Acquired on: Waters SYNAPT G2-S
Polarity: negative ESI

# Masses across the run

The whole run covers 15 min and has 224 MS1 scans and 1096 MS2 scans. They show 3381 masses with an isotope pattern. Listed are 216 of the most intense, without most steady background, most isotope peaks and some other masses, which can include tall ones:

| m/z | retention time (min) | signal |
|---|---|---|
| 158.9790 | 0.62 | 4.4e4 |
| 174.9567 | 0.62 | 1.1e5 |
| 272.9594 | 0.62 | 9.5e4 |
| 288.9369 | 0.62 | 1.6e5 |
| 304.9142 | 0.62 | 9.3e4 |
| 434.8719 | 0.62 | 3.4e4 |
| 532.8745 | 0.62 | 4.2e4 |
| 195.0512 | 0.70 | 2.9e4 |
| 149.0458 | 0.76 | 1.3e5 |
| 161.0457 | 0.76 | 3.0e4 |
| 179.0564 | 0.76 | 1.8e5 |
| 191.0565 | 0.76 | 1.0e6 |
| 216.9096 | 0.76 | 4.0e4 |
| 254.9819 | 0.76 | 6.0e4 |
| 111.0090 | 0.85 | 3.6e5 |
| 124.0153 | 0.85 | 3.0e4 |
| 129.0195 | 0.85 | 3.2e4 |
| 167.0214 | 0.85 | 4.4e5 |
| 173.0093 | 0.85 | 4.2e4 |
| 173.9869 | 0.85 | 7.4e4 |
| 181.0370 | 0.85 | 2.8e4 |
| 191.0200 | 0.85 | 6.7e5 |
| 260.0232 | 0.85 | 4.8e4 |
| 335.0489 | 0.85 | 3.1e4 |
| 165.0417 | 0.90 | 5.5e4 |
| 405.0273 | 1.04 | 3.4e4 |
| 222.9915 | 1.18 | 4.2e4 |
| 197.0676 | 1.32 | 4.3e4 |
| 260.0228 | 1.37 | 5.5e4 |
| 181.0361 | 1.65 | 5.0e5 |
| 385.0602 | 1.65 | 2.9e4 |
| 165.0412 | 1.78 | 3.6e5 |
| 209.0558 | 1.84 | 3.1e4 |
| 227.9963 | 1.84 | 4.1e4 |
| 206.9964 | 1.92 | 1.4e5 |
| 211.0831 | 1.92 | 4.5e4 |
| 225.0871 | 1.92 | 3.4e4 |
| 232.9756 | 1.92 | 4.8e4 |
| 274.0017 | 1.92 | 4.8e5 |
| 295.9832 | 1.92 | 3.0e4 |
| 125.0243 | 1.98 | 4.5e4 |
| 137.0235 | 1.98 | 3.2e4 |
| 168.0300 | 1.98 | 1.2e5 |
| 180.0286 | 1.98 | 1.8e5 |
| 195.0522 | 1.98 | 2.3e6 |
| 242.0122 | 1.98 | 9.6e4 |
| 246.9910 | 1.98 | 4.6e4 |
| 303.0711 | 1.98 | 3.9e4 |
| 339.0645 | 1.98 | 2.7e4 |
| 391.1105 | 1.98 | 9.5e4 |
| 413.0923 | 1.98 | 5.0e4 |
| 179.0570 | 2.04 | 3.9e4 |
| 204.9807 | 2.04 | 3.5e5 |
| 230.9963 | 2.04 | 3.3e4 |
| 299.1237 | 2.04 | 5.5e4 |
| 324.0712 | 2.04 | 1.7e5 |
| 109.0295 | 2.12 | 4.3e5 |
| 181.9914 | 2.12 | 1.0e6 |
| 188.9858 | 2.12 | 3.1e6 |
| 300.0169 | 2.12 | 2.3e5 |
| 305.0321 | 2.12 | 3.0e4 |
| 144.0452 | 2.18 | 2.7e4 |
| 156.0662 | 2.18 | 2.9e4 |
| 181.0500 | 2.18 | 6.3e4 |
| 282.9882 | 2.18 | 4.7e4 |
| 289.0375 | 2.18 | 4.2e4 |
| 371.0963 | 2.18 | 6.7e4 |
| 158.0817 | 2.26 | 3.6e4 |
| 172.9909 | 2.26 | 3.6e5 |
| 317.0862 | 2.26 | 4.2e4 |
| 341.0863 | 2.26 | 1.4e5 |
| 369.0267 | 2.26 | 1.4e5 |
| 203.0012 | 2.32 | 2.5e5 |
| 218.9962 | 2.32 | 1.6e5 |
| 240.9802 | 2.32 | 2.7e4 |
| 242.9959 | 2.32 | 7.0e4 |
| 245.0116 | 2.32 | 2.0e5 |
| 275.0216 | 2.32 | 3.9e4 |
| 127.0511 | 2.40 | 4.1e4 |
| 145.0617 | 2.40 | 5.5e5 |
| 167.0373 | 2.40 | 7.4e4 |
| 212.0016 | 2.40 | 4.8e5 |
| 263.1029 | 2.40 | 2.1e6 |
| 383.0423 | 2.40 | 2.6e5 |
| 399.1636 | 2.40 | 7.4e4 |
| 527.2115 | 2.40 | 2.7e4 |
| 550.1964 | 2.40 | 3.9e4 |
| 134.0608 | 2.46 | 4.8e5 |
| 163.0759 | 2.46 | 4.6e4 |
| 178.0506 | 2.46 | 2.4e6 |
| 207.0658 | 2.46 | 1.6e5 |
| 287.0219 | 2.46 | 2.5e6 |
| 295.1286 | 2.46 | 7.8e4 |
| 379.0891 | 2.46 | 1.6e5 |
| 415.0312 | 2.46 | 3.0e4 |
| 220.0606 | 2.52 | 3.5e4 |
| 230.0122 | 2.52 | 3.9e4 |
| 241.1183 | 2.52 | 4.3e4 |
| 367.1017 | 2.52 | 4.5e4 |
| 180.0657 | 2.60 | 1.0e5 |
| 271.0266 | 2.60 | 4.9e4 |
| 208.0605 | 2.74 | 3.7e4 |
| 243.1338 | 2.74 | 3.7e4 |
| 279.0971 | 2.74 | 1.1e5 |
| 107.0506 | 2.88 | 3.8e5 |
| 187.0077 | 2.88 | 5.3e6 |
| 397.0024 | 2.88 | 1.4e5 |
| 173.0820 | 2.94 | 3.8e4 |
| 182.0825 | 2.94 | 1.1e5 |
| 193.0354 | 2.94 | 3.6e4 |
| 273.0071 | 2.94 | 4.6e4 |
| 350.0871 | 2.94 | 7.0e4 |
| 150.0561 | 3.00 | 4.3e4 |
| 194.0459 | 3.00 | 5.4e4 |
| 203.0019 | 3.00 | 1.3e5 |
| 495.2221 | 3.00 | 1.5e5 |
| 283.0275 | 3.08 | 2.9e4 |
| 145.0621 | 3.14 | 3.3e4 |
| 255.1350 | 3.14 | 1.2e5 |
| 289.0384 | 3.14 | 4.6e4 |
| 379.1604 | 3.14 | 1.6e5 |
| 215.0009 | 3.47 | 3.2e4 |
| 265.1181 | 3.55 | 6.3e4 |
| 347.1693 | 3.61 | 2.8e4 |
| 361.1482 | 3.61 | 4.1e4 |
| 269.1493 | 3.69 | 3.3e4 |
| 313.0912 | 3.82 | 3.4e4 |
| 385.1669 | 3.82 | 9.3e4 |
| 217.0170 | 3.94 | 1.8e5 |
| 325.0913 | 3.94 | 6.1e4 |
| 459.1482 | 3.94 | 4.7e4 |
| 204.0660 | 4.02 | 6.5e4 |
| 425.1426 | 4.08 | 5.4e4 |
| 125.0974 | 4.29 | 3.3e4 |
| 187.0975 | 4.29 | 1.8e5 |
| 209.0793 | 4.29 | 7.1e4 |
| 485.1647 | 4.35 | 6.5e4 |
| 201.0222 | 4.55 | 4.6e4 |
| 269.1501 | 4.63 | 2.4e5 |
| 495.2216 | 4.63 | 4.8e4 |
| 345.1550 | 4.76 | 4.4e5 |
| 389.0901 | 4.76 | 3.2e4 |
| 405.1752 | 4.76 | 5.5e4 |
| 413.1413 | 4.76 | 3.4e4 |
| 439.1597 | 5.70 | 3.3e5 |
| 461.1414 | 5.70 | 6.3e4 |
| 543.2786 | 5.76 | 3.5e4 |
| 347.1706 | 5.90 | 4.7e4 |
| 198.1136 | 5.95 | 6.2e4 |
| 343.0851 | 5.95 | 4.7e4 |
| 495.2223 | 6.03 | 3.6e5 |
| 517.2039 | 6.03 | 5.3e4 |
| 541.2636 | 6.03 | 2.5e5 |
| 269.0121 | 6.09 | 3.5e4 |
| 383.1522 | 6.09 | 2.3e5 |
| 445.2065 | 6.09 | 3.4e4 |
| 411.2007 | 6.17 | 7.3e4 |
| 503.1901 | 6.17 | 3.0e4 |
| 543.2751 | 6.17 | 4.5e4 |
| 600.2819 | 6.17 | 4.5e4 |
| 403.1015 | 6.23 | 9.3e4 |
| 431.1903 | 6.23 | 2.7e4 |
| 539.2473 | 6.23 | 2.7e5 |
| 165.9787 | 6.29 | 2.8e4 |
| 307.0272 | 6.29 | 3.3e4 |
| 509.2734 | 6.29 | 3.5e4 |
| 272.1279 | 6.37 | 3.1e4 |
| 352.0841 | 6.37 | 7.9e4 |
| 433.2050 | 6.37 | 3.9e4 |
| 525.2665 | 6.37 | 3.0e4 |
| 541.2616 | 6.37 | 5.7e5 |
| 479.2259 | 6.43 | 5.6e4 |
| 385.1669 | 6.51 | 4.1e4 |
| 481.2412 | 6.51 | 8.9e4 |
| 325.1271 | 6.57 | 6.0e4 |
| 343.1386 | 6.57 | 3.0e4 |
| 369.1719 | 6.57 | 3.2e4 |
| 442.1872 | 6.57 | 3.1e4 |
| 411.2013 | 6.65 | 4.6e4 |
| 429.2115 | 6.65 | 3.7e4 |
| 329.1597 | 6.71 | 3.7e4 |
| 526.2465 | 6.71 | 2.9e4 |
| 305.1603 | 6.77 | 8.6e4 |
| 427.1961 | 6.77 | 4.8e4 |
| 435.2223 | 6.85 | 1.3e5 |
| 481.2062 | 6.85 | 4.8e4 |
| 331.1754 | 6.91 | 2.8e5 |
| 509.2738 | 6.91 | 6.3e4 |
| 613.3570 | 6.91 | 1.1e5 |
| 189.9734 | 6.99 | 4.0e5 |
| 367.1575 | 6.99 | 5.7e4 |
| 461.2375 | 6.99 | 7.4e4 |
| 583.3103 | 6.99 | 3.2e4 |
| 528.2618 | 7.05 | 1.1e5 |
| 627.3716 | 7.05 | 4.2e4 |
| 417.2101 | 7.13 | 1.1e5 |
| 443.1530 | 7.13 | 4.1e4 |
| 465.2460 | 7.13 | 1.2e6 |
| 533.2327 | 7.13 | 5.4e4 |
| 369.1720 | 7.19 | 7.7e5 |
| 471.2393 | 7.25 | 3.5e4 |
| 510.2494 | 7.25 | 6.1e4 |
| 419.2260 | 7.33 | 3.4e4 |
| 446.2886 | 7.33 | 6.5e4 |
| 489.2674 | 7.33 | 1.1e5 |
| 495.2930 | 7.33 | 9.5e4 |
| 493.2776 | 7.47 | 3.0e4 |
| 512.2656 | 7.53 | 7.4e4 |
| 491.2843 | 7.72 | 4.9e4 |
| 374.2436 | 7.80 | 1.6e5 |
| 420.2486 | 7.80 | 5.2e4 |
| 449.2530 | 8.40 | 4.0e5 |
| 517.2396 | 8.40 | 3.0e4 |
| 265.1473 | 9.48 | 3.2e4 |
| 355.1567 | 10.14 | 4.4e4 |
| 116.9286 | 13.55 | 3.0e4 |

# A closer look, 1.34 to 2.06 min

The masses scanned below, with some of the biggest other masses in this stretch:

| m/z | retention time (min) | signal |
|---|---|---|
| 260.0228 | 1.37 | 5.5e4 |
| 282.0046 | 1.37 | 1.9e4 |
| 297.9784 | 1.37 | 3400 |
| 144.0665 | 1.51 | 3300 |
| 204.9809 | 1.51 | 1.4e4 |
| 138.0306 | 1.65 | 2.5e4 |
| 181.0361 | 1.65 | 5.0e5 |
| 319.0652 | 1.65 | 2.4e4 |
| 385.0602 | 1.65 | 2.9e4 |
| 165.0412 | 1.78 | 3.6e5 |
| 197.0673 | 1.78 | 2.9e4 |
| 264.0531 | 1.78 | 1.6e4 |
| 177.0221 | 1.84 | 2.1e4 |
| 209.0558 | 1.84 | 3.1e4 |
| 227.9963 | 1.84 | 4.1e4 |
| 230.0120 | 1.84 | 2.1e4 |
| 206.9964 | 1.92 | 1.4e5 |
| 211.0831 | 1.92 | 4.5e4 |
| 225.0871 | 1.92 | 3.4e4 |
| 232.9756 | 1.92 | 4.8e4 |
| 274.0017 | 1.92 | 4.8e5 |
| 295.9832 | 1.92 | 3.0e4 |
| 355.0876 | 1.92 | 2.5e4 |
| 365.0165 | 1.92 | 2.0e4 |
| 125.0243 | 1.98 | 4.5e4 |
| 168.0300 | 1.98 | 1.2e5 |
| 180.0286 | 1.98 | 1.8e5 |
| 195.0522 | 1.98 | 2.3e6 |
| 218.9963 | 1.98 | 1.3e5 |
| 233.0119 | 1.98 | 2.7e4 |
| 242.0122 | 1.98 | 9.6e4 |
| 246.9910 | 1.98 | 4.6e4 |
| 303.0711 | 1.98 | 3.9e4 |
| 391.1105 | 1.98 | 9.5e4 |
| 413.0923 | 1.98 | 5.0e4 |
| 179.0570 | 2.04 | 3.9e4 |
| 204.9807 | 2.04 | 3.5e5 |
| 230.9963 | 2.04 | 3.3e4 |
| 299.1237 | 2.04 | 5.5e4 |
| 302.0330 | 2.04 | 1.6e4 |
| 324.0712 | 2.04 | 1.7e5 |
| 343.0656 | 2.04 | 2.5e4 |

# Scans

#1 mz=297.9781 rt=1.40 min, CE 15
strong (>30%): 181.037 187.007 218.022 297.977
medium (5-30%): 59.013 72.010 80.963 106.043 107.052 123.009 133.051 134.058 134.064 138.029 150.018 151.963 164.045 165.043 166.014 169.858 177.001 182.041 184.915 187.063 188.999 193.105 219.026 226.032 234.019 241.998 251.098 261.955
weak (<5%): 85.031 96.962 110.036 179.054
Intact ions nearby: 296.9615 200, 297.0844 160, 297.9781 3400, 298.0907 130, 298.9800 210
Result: Losses from the precursor: SO3 to 218.022. Formula: undetermined. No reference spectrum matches.

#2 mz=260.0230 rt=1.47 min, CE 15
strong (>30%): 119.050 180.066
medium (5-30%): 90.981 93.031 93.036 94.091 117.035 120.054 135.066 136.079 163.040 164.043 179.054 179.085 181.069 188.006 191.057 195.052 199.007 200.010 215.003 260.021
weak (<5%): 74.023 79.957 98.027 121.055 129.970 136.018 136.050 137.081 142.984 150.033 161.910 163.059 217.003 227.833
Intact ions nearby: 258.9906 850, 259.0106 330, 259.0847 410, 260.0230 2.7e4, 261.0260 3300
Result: [M-H]- of C9H11NO6S, probably tyrosine O-sulfate, NC(Cc1ccc(OS(=O)(=O)O)cc1)C(=O)O. Estimated probability 0.70.
Assigned peaks: m/z 260.021 C9H10NO6S- (precursor); m/z 215.003 C8H7O5S- (CH3NO lost); m/z 199.007 C8H7O4S- (CH3NO2 lost); m/z 180.066 C9H10NO3- from *Oc1ccc(CC(N)C(=O)O)cc1; m/z 163.040 C9H7O3- (H3NO3S lost); m/z 119.050 C8H7O- (CH3NO5S lost); m/z 117.035 C8H5O- (CH5NO5S lost); m/z 93.036 C6H5O- (C3H5NO5S lost)
Possible structures for C9H11NO6S [M-H]- (probability): tyrosine O-sulfate, NC(Cc1ccc(OS(=O)(=O)O)cc1)C(=O)O 0.70; something else 0.30

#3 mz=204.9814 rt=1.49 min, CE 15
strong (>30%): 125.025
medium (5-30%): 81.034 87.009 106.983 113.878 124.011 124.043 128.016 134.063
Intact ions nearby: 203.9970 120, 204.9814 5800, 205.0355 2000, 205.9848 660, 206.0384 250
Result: C6H5O6S-; most likely C6H6O6S as [M-H]-. No structure assigned. Estimated probability 0.73.
Assigned peaks: m/z 125.025 C6H5O3- (SO3 lost); m/z 87.009 C3H3O3- (C3H2O3S lost); m/z 81.034 C5H5O- (CO5S lost)
Possible structures for C6H6O6S [M-H]- (probability): O=S(=O)(O)Oc1cc(O)cc(O)c1 0.20; Pyrogallol-1-O-sulphate, O=S(=O)(O)Oc1cccc(O)c1O 0.13; Pyrogallol-2-O-sulfate, O=S(=O)(O)Oc1c(O)cccc1O 0.05; 3-Hydroxy-2-methyl-4-pyrone sulfate, Cc1occc(=O)c1OS(=O)(=O)O 0.03; something else 0.59

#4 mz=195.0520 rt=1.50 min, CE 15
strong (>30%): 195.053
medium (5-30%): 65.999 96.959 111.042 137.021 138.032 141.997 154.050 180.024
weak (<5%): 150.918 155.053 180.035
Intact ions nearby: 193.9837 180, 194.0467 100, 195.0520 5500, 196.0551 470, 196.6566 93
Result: Composition C7H7N4O3-; not identified further. A better scan would help confirm this.

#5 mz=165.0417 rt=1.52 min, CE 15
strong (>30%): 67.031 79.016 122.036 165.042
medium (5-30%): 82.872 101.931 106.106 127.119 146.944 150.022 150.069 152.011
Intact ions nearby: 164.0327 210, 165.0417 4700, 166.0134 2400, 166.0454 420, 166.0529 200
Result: [M-H]- of C6H6N4O2; best candidate, uncertain: 3-Methylxanthine, Cn1c(=O)[nH]c(=O)c2[nH]cnc21.

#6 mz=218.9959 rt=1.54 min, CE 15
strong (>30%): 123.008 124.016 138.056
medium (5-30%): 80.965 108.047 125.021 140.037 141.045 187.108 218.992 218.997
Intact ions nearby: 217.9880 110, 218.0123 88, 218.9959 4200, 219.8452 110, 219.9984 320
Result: Best ion formula, uncertain: C7H7O6S-. Estimated probability 0.51.
Assigned peaks: m/z 218.997 C7H7O6S- (precursor); m/z 80.965 HO3S- (C7H6O3 lost)
Possible structures for C7H8O6S [M-H]- (probability): Methylpyrogallol sulfate 1, COc1cccc(O)c1OS(=O)(=O)O 0.11; something else 0.89

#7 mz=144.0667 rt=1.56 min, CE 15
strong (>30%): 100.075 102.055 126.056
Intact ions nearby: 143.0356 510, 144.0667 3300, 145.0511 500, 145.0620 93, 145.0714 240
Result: C6H10NO3-; most likely C6H11NO3 as [M-H]-. No structure assigned. Estimated probability 0.96.
Assigned peaks: m/z 126.056 C6H8NO2- (H2O lost); m/z 102.055 C4H8NO2- (C2H2O lost)
Possible structures for C6H11NO3 [M-H]- (probability): 4-acetamidobutanoate, CC(=O)NCCCC(=O)O 0.40; 3-amino-2-methyl-4-oxopentanoic acid, CC(=O)C(N)C(C)C(=O)O 0.09; 6-iminohexaneperoxoic acid, N=CCCCCC(=O)OO 0.06; something else 0.45

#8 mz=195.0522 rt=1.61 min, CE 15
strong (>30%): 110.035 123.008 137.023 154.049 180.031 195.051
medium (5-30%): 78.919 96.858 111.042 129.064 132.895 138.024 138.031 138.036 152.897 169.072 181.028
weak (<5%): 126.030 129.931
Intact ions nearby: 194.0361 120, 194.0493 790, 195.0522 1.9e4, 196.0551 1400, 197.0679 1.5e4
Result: C7H7N4O3-; most likely C7H8N4O3 as [M-H]-. No structure assigned. A better scan would help confirm this. Estimated probability 0.88.
Assigned peaks: m/z 195.051 C7H7N4O3- (precursor); m/z 138.031 C5H4N3O2- (C2H3NO lost); m/z 110.035 C4H4N3O- (C3H3NO2 lost)
Possible structures for C7H8N4O3 [M-H]- (probability): 1,3-dimethyluric acid, Cn1c(=O)c2[nH]c(=O)[nH]c2n(C)c1=O 0.35; 1,7-dimethyluric acid, Cn1c(=O)[nH]c2[nH]c(=O)n(C)c2c1=O 0.15; Cn1c(=O)n(C)c2c(=O)[nH]c(=O)[nH]c21 0.07; something else 0.43

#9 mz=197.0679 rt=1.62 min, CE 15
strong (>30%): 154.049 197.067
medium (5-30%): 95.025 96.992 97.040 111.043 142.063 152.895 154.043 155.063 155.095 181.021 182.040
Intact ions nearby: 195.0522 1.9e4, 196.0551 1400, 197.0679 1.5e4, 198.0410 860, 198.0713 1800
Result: Best ion formula, uncertain: C7H9N4O3-. Estimated probability 0.63.
Assigned peaks: m/z 197.067 C7H9N4O3- (precursor); m/z 142.063 C5H8N3O2- (C2HNO lost); m/z 97.040 C4H5N2O- (C3H4N2O2 lost); m/z 96.992 C4HO3- (C3H8N4 lost); m/z 95.025 C4H3N2O- (C3H6N2O2 lost)

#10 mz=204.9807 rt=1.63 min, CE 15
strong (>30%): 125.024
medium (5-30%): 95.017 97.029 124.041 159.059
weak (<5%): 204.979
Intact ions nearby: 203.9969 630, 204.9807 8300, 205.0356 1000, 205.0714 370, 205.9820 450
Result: [M-H]- of C6H6O6S; a weak lead is 3-Hydroxy-2-methyl-4-pyrone sulfate, Cc1occc(=O)c1OS(=O)(=O)O or something close to it. Estimated probability 0.56.
Assigned peaks: m/z 204.979 C6H5O6S- (precursor); m/z 125.024 C6H5O3- (SO3 lost); m/z 97.029 C5H5O2- (CO4S lost)
Possible structures for C6H6O6S [M-H]- (probability): 3-Hydroxy-2-methyl-4-pyrone sulfate, Cc1occc(=O)c1OS(=O)(=O)O 0.42; something else 0.58

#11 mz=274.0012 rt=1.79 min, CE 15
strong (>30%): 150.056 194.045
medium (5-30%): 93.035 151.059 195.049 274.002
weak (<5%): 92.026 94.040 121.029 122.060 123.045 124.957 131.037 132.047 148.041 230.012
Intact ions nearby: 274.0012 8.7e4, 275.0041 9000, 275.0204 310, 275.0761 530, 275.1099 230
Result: Putatively 4-Hydroxyhippuric acid sulfate (C9H9NO7S, [M-H]-): C(NC(=O)c1cccc(OS(=O)(=O)O)c1)C(=O)O.
Assigned peaks: m/z 274.002 C9H8NO7S- (precursor); m/z 194.045 C9H8NO4- from *Oc1cccc(C(=O)NCC(=O)O)c1; m/z 150.056 C8H8NO2- (CO5S lost); m/z 148.041 C8H6NO2- (CH2O5S lost); m/z 123.045 C7H7O2- (C2HNO5S lost); m/z 122.060 C7H8NO- (C2O6S lost); m/z 121.029 C7H5O2- (C2H3NO5S lost); m/z 93.035 C6H5O- (C3H3NO6S lost)

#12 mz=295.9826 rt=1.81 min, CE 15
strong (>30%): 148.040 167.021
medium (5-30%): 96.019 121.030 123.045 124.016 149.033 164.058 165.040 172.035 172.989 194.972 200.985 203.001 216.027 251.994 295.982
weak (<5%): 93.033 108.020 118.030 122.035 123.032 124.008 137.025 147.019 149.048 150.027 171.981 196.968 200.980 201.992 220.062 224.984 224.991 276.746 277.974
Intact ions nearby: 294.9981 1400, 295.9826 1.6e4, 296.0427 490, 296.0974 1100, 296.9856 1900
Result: Appears at about the same time as scan 11, and together they fit one molecule, C9H9NO7S, as [M-H]- there and [M+Na-2H]- here. Without that clue: Losses from the precursor: CO2 to 251.994, SO3 to 216.027. Formula: undetermined. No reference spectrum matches.

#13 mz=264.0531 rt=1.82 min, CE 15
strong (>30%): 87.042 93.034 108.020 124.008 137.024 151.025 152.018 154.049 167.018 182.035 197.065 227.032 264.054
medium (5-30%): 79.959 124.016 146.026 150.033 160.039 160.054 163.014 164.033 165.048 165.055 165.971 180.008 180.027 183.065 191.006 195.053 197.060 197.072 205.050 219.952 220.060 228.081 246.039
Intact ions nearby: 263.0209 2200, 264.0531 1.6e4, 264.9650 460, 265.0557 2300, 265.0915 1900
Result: Best ion formula, uncertain: C12H10NO6-. A better scan would help confirm this. Much of the strong signal is not assigned to this ion.

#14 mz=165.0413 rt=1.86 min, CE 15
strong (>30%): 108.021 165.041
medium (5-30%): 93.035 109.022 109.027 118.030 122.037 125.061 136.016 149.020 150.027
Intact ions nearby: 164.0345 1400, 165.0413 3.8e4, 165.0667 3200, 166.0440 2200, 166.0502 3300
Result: C6H5N4O2-; most likely C6H6N4O2 as [M-H]-. No structure assigned. Estimated probability 0.74.
Assigned peaks: m/z 165.041 C6H5N4O2- (precursor); m/z 122.037 C5H4N3O- (HNCO lost); m/z 108.021 C4H2N3O- (C2H3NO lost)
Possible structures for C6H6N4O2 [M-H]- (probability): 1-Methylxanthine, Cn1c(=O)[nH]c2nc[nH]c2c1=O 0.34; something else 0.66

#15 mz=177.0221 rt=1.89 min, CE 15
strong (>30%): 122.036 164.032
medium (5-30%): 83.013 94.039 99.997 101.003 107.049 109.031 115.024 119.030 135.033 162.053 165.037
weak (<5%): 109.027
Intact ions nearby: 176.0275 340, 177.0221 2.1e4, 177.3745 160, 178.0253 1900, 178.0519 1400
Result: Best ion formula, uncertain: C6H7O6-. The selected precursor is its M+2 isotope peak.

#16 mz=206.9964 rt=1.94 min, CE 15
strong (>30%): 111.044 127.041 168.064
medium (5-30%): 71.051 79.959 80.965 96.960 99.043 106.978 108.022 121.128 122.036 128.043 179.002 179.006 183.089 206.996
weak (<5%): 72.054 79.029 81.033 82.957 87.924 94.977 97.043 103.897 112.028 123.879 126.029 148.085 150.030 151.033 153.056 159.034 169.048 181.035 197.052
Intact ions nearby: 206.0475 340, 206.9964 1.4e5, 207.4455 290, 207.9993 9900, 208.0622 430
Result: C6H7O6S-; most likely C6H8O6S as [M-H]-. No structure assigned. Estimated probability 0.84.
Assigned peaks: m/z 206.996 C6H7O6S- (precursor); m/z 179.002 C5H7O5S- (CO lost); m/z 127.041 C6H7O3- (SO3 lost); m/z 96.960 HO4S- (C6H6O2 lost); m/z 80.965 HO3S- (C6H6O3 lost); m/z 71.051 C4H7O- (C2O5S lost)

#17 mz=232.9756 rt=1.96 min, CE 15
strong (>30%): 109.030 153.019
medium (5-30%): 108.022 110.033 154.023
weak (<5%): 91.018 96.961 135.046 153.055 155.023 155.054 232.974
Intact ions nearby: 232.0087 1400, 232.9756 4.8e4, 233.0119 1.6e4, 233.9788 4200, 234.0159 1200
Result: Composition C7H5O7S-; not identified further. Estimated probability 0.96.
Assigned peaks: m/z 232.974 C7H5O7S- (precursor); m/z 153.019 C7H5O4- (SO3 lost); m/z 109.030 C6H5O2- (CO5S lost)

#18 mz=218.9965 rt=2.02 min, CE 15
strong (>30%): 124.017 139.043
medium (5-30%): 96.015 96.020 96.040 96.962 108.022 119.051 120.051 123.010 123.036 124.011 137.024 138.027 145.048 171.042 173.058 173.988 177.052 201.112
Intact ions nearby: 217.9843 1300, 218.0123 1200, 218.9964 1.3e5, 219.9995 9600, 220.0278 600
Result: Best ion formula, uncertain: C7H7O6S-. Much of the strong signal is not assigned to this ion.

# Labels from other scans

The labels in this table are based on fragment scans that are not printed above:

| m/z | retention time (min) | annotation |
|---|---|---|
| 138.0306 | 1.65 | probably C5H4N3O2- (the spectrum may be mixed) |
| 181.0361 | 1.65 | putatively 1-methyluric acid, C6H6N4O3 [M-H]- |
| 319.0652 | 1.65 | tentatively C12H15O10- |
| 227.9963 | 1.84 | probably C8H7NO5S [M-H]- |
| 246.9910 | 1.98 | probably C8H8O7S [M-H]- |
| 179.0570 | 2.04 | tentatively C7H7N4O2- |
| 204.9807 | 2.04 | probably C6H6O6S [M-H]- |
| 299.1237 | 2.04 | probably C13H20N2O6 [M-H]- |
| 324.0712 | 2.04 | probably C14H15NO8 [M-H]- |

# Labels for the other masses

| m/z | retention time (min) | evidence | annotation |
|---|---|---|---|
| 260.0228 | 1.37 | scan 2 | likely tyrosine O-sulfate, C9H11NO6S [M-H]- |
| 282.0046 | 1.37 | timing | probably [M+Na-2H]- of the molecule that gives 260.0228 (likely tyrosine O-sulfate) |
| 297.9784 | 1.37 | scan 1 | not assigned |
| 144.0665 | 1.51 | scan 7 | probably C6H11NO3 [M-H]- |
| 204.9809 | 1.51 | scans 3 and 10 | tentatively 3-Hydroxy-2-methyl-4-pyrone sulfate or an isomer, C6H6O6S [M-H]- |
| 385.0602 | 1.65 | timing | probably [2M+Na-2H]- of the molecule that gives 181.0361 (putatively 1-methyluric acid) |
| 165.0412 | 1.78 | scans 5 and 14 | tentatively 3-Methylxanthine, C6H6N4O2 [M-H]- |
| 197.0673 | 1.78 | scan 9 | tentatively C7H9N4O3- |
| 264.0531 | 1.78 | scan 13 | tentatively C12H10NO6- (the spectrum may be mixed) |
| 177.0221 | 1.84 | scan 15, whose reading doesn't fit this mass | not assigned |
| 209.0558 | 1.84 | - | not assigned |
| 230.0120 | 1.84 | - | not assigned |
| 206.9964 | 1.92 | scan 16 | probably C6H8O6S [M-H]- |
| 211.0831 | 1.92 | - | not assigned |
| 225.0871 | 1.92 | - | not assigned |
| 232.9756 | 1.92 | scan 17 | C7H5O7S- |
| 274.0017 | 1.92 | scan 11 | putatively 4-Hydroxyhippuric acid sulfate, C9H9NO7S [M-H]- |
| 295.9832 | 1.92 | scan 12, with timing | probably [M+Na-2H]- of the molecule that gives 274.0017 (putatively 4-Hydroxyhippuric acid sulfate) |
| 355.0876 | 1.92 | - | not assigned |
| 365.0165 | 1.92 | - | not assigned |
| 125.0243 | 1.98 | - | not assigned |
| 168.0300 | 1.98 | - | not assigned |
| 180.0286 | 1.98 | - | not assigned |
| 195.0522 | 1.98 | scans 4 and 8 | probably C7H8N4O3 [M-H]- |
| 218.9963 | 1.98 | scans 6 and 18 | tentatively C7H7O6S- |
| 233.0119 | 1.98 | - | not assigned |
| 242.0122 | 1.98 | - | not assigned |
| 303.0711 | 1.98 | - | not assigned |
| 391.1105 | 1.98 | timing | probably [2M-H]- of the molecule that gives 195.0522 (C7H8N4O3) |
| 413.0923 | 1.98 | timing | probably [2M+Na-2H]- of the molecule that gives 195.0522 (C7H8N4O3) |
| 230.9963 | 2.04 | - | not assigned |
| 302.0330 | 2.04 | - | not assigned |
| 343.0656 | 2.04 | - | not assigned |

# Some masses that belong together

- At 1.37 min, 2 masses probably come from one molecule, likely tyrosine O-sulfate (C9H11NO6S): 260.0228 [M-H]- and 282.0046 [M+Na-2H]-.
- At 1.65 min, 2 masses probably come from one molecule, putatively 1-methyluric acid (C6H6N4O3): 181.0361 [M-H]- and 385.0602 [2M+Na-2H]-.
- At 1.92 min, 2 masses probably come from one molecule, putatively 4-Hydroxyhippuric acid sulfate (C9H9NO7S): 274.0017 [M-H]- and 295.9832 [M+Na-2H]-.
- At 1.98 min, 3 masses probably come from one molecule, C7H8N4O3: 195.0522 [M-H]-, 391.1105 [2M-H]- and 413.0923 [2M+Na-2H]-.